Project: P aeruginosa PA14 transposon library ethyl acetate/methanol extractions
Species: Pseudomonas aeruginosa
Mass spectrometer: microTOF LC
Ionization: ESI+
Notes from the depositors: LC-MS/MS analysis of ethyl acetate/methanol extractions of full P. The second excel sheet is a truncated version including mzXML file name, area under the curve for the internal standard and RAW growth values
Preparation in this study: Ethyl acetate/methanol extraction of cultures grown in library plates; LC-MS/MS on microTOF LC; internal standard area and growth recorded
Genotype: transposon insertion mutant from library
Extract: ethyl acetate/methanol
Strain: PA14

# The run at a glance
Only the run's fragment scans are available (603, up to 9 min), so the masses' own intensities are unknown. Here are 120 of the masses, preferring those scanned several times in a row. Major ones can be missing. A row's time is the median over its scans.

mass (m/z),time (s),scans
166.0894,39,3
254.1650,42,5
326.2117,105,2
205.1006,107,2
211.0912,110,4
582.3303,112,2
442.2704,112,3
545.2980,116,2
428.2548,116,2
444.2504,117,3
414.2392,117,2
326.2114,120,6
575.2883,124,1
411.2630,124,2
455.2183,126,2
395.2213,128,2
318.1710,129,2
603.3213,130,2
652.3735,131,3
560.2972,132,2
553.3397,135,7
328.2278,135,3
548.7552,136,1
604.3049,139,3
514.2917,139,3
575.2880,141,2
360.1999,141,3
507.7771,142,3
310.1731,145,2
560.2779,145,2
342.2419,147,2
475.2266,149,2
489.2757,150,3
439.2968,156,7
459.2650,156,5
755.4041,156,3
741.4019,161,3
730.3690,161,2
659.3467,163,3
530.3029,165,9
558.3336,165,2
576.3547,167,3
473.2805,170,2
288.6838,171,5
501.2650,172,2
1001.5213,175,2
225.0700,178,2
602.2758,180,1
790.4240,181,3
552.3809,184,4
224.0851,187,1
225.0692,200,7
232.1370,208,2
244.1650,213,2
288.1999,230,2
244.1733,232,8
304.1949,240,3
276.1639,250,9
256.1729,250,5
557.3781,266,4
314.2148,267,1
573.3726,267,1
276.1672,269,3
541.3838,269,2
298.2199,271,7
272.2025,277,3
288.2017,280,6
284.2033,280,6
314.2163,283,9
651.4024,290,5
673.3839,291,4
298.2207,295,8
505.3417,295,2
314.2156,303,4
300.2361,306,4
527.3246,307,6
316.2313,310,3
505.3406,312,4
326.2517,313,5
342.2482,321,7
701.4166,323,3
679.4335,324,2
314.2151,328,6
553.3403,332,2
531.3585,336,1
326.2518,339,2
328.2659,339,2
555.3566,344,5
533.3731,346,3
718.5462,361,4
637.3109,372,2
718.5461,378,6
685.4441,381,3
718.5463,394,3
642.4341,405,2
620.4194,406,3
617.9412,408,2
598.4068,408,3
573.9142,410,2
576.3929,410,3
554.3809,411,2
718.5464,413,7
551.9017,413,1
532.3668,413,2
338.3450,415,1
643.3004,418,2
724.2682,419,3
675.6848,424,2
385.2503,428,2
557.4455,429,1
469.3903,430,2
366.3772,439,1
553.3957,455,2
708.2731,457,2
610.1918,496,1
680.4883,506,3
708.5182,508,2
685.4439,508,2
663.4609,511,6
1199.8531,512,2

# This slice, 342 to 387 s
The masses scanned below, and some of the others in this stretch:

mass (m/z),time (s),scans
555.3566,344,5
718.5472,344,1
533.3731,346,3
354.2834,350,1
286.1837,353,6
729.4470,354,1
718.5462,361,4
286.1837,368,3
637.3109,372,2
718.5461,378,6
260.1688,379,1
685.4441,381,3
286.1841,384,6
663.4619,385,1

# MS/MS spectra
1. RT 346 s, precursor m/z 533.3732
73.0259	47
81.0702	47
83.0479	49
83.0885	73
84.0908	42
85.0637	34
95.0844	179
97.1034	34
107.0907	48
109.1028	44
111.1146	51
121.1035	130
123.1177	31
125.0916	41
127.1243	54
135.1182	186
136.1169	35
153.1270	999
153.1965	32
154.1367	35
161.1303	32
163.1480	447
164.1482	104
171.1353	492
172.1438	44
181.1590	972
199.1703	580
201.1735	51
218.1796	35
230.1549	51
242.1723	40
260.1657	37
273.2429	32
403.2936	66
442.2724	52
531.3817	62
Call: Likely formula C28H52O9 ([M+H]+, ion C28H53O9+). Likely class: Fatty Acyls.
Peaks: m/z 81.0702 C6H9+; m/z 83.0479 C5H7O+; m/z 95.0844 C7H11+; m/z 109.1028 C8H13+; m/z 135.1182 C10H15+; m/z 153.1270 C10H17O+; m/z 163.1480 C12H19+; m/z 181.1590 C12H21O+; m/z 199.1703 C12H23O2+

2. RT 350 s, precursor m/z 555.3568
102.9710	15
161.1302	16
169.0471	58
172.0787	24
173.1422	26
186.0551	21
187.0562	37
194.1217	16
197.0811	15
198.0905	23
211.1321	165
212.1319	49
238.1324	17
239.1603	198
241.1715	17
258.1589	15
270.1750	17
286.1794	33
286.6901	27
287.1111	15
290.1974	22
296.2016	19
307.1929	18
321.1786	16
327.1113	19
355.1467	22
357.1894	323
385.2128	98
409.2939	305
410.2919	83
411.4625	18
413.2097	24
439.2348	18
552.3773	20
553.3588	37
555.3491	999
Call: Comes out with scan 1, and together they fit one molecule, C28H52O9, as [M+H]+ there and [M+Na]+ here. Tentatively CCCCCCCCCC(CC(=O)O)OC(=O)CC(CCCCCCC)OC1OC(C)C(O)C(O)C1O or a related isomer (C28H52O9, [M+Na]+). Likely class: Fatty Acyls.
Peaks: m/z 169.0471 C6H10NaO4+; m/z 197.0811 C10H13O4+; m/z 239.1603 C12H24NaO3+; m/z 413.2097 C19H34NaO8+; m/z 439.2348 C21H36NaO8+; m/z 555.3491 C28H52NaO9+ (precursor)
Structure candidates for C28H52O9 [M+Na]+, most likely first: CCCCCCCCCC(CC(=O)O)OC(=O)CC(CCCCCCC)OC1OC(C)C(O)C(O)C1O (0.41); CCCCCCCCCC(CC(=O)OC(CCCCCCC)CC(=O)O)OC1OC(C)C(O)C(O)C1O (0.14); none of these (0.45)

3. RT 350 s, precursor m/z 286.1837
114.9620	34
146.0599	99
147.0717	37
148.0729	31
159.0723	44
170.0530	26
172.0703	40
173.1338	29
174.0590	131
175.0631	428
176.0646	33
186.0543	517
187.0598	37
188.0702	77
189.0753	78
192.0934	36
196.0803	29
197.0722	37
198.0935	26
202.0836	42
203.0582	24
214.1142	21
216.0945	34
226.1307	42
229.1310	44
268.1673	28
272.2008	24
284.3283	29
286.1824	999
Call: Reads as calcium adduct ion (CaC17H28N+).

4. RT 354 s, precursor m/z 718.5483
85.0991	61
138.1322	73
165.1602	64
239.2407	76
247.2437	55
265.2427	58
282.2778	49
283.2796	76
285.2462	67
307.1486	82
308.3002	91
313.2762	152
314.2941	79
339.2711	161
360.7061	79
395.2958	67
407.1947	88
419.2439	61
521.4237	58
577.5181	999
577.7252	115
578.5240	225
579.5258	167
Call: Tentative composition C39H77NO8P+. This scan alone may not settle the call.
Peaks: m/z 247.2437 C18H31+; m/z 282.2778 C18H36NO+; m/z 339.2711 C24H35O+; m/z 521.4237 C32H57O5+; m/z 577.5181 C37H69O4+

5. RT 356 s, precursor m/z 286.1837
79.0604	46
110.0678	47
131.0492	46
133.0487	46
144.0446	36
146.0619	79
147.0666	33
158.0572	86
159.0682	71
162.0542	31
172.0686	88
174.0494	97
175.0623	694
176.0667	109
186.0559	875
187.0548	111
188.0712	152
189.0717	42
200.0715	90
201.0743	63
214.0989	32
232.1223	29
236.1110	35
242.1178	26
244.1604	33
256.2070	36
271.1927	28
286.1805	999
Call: Reads as calcium adduct ion (CaC15H29NNa+).

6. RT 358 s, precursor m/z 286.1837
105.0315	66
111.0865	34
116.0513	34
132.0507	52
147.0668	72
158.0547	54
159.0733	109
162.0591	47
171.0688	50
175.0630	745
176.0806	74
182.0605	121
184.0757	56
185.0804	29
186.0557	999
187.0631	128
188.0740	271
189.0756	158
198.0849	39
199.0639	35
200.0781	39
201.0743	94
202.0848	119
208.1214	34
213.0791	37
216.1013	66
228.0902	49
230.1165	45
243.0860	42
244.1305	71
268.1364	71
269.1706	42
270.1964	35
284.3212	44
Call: Reads as calcium adduct ion (CaC17H28N+).

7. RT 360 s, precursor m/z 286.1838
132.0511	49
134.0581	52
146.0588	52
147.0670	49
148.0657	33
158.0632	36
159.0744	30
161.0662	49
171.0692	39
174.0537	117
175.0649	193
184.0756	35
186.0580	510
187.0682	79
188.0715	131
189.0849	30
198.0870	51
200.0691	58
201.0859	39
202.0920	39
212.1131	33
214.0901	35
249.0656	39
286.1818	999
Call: Tentative composition C18H24NO2+. This scan alone may not settle the call.

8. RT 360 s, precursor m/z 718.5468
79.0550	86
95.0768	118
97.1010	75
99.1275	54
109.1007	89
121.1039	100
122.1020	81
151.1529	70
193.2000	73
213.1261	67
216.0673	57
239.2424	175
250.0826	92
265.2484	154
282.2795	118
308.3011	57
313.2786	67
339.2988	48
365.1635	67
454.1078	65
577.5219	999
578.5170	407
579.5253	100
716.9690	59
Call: A weak lead: PE 34:1, C39H76NO8P, [M+H]+. This scan alone may not settle the call.
Peaks: m/z 79.0550 C6H7+; m/z 97.1010 C7H13+; m/z 109.1007 C8H13+; m/z 216.0673 C12H10NO3+; m/z 250.0826 C9H17NO5P+; m/z 282.2795 C18H36NO+; m/z 577.5219 C37H69O4+; m/z 578.5170 C36H68NO4+

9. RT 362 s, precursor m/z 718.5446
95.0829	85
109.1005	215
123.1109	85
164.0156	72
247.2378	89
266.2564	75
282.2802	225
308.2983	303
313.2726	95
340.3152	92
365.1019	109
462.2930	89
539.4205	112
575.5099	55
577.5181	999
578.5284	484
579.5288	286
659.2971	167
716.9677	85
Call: A weak lead: PE 34:1, C39H76NO8P, [M+H]+. This scan alone may not settle the call.
Peaks: m/z 109.1005 C8H13+; m/z 282.2802 C18H36NO+; m/z 308.2983 C20H38NO+; m/z 313.2726 C19H37O3+; m/z 462.2930 C23H45NO6P+; m/z 539.4205 C32H60O4P+; m/z 577.5181 C37H69O4+; m/z 578.5284 C33H73NO4P+

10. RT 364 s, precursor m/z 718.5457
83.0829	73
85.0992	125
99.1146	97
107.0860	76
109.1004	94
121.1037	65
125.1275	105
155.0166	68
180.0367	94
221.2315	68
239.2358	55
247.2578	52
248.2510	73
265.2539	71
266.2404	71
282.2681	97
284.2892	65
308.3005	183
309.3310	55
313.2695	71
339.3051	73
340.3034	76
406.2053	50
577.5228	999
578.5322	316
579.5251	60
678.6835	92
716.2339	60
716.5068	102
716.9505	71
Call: Likely formula C39H76NO8P ([M+H]+, ion C39H77NO8P+). Likely class: Glycerophospholipids.
Peaks: m/z 107.0860 C8H11+; m/z 109.1004 C8H13+; m/z 239.2358 C16H31O+; m/z 265.2539 C18H33O+; m/z 339.3051 C25H39+; m/z 340.3034 C24H38N+; m/z 577.5228 C37H69O4+; m/z 578.5322 C33H73NO4P+

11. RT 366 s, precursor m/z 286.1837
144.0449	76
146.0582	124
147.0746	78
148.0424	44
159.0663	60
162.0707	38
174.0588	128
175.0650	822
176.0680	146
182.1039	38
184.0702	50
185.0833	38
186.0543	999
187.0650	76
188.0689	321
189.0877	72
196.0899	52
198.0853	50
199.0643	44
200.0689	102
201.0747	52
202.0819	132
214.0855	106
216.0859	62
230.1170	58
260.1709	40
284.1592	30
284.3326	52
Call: Reads as calcium adduct ion (CaC15H29NNa+).

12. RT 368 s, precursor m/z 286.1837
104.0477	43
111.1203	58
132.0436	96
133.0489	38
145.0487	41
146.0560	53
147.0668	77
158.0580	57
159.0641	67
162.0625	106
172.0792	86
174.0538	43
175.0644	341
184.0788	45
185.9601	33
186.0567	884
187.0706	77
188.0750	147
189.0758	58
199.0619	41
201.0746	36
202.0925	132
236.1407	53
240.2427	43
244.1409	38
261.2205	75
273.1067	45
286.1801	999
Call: Reads as calcium adduct ion (CaC17H28N+).

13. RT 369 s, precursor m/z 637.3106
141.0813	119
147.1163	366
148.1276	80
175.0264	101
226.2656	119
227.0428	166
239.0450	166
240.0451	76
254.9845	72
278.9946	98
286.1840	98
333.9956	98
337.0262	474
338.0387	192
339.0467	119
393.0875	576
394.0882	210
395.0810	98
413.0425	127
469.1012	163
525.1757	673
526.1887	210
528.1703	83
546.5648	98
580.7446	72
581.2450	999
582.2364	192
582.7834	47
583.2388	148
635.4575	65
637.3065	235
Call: Tentative composition C23H46N6NaO13+. This scan alone may not settle the call.
Peaks: m/z 525.1757 C15H30N6NaO13+; m/z 581.2450 C19H38N6NaO13+; m/z 637.3065 C23H46N6NaO13+ (precursor)

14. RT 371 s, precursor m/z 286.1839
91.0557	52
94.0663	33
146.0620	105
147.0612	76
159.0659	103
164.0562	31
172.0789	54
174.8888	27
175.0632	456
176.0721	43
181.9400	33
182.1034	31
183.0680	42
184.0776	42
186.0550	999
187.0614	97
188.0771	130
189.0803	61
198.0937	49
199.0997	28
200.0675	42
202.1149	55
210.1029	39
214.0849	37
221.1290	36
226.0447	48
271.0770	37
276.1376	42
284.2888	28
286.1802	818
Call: Reads as calcium adduct ion (CaC14H30O3+).

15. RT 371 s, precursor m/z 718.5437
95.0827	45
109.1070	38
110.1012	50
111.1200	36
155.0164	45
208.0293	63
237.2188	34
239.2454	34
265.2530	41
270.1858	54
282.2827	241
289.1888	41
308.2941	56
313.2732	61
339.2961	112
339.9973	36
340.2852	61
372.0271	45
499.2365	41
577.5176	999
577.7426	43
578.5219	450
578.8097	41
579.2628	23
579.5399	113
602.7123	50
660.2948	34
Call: Likely formula C39H76NO8P ([M+H]+, ion C39H77NO8P+). This scan alone may not settle the call.
Peaks: m/z 265.2530 C18H33O+; m/z 308.2941 C20H38NO+; m/z 313.2732 C19H37O3+; m/z 340.2852 C20H38NO3+; m/z 577.5176 C37H69O4+; m/z 579.5399 C37H71O4+

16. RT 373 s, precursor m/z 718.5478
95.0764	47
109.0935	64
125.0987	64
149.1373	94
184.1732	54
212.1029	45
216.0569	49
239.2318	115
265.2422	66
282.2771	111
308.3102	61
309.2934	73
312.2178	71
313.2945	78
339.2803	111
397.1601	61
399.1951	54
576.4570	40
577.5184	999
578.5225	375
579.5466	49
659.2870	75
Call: Tentative composition C39H77NO8P+. This scan alone may not settle the call.
Peaks: m/z 212.1029 C7H19NO4P+; m/z 282.2771 C18H36NO+; m/z 312.2178 C17H30NO4+; m/z 577.5184 C37H69O4+

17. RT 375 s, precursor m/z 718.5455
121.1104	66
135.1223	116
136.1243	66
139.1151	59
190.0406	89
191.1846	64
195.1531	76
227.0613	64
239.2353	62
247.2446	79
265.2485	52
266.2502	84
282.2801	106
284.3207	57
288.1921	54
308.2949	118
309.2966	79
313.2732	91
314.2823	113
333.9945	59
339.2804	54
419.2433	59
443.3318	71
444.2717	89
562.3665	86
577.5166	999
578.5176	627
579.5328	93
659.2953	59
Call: Tentative composition C39H77NO8P+.
Peaks: m/z 239.2353 C16H31O+; m/z 247.2446 C18H31+; m/z 266.2502 C17H32NO+; m/z 282.2801 C18H36NO+; m/z 308.2949 C20H38NO+; m/z 313.2732 C19H37O3+; m/z 314.2823 C22H36N+; m/z 444.2717 C19H43NO8P+; m/z 577.5166 C37H69O4+; m/z 578.5176 C36H68NO4+

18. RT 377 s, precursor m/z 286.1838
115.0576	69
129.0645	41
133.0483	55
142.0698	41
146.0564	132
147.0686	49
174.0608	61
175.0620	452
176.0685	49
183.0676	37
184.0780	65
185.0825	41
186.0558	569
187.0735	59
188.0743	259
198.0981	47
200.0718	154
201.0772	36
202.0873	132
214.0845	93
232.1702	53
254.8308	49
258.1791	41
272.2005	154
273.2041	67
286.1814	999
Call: Tentative composition C18H24NO2+. This scan alone may not settle the call.
Peaks: m/z 176.0685 C10H10NO2+; m/z 186.0558 C11H8NO2+; m/z 187.0735 C12H11O2+; m/z 200.0718 C12H10NO2+; m/z 202.0873 C12H12NO2+; m/z 214.0845 C13H12NO2+; m/z 232.1702 C15H22NO+; m/z 286.1814 C18H24NO2+ (precursor)
Structure candidates for C18H23NO2 [M+H]+, most likely first: 1-hydroxy-2-(non-1-en-1-yl)quinolin-4-one, CCCCCCCC=Cc1cc(=O)c2ccccc2n1O (0.08); CCCCCC=CCc1c(C)c(O)c2ccccc2[n+]1[O-] (0.04); none of these (0.88)

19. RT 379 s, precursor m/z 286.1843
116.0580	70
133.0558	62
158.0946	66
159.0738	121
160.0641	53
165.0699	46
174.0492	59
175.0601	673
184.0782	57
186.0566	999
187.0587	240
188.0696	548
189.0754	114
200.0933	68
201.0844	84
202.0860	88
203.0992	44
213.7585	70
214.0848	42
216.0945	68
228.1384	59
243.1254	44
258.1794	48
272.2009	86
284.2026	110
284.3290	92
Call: Reads as calcium adduct ion (CaC17H28N+).

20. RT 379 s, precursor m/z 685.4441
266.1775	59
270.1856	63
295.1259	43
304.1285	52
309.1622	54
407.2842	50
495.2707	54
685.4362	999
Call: Tentative composition C42H63NaO4P+. Another ion of the same compound would help confirm this.
Peaks: m/z 495.2707 C30H40O4P+; m/z 685.4362 C42H63NaO4P+ (precursor)

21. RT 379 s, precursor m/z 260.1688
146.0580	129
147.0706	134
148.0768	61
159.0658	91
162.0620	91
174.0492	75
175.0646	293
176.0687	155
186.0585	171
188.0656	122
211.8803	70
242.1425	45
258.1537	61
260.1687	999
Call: Reads as calcium adduct ion (CaC15H26N+). This scan alone may not settle the call.

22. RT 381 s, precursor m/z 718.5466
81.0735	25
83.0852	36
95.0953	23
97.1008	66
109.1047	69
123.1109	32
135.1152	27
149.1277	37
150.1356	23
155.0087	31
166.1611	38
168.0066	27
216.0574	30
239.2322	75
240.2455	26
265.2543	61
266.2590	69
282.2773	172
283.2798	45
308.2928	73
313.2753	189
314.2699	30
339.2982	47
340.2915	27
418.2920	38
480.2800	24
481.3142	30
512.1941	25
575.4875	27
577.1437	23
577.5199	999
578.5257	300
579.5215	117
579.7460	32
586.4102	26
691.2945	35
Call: A weak lead: PE 34:1, C39H76NO8P, [M+H]+. This scan alone may not settle the call.
Peaks: m/z 97.1008 C7H13+; m/z 265.2543 C18H33O+; m/z 282.2773 C18H36NO+; m/z 308.2928 C20H38NO+; m/z 313.2753 C19H37O3+; m/z 577.5199 C37H69O4+

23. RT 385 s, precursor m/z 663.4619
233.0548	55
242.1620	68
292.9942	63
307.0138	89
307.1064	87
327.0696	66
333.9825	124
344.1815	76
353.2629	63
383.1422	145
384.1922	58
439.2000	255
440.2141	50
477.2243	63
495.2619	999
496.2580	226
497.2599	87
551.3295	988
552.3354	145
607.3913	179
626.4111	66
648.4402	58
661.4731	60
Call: Likely Tris(2,4-di-tert-butylphenyl)phosphate, CC(C)(C)c1ccc(OP(=O)(Oc2ccc(C(C)(C)C)cc2C(C)(C)C)Oc2ccc(C(C)(C)C)cc2C(C)(C)C)c(C(C)(C)C)c1 (C42H63O4P, [M+H]+). Likely class: Organic phosphoric acids and derivatives.
Peaks: m/z 307.1064 C16H20O4P+; m/z 383.1422 C22H24O4P+; m/z 439.2000 C26H32O4P+; m/z 495.2619 C30H40O4P+; m/z 551.3295 C34H48O4P+; m/z 607.3913 C38H56O4P+
Structure candidates for C42H63O4P [M+H]+, most likely first: Tris(2,4-di-tert-butylphenyl)phosphate, CC(C)(C)c1ccc(OP(=O)(Oc2ccc(C(C)(C)C)cc2C(C)(C)C)Oc2ccc(C(C)(C)C)cc2C(C)(C)C)c(C(C)(C)C)c1 (0.77); none of these (0.23)

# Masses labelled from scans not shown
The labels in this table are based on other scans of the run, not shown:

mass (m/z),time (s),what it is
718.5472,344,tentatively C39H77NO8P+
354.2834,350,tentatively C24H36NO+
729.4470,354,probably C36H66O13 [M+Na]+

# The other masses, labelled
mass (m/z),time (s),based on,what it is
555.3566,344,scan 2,"tentatively CCCCCCCCCC(CC(=O)O)OC(=O)CC(CCCCCCC)OC1OC(C)C(O)C(O)C1O or an isomer, C28H52O9 [M+Na]+"
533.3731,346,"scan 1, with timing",probably [M+H]+ of the molecule that gives 555.3566 (C28H52O9)
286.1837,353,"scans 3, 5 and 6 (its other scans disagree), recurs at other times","probably a calcium adduct ion (perhaps background, or a peak's tail)"
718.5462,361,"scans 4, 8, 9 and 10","tentatively PE 34:1, C39H76NO8P [M+H]+"
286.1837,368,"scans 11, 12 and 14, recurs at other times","probably a calcium adduct ion (perhaps background, or a peak's tail)"
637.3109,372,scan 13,tentatively C23H46N6NaO13+
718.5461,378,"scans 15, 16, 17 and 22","tentatively PE 34:1, C39H76NO8P [M+H]+"
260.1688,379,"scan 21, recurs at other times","probably a calcium adduct ion (perhaps background, or a peak's tail)"
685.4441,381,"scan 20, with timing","probably [M+Na]+ of the molecule that gives 663.4619 (likely Tris(2,4-di-tert-butylphenyl)phosphate), usually a lab contaminant"
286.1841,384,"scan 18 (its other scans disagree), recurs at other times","tentatively C18H24NO2+ (perhaps background, or a peak's tail)"
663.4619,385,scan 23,"likely Tris(2,4-di-tert-butylphenyl)phosphate, C42H63O4P [M+H]+, usually a lab contaminant"

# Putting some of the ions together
- At 344 s, 2 masses probably come from one molecule, tentatively CCCCCCCCCC(CC(=O)O)OC(=O)CC(CCCCCCC)OC1OC(C)C(O)C(O)C1O or an isomer (C28H52O9): 555.3566 [M+Na]+ and 533.3731 [M+H]+.
- At 385 s, 2 masses probably come from one molecule, likely Tris(2,4-di-tert-butylphenyl)phosphate (C42H63O4P), usually a lab contaminant: 663.4619 [M+H]+ and 685.4441 [M+Na]+.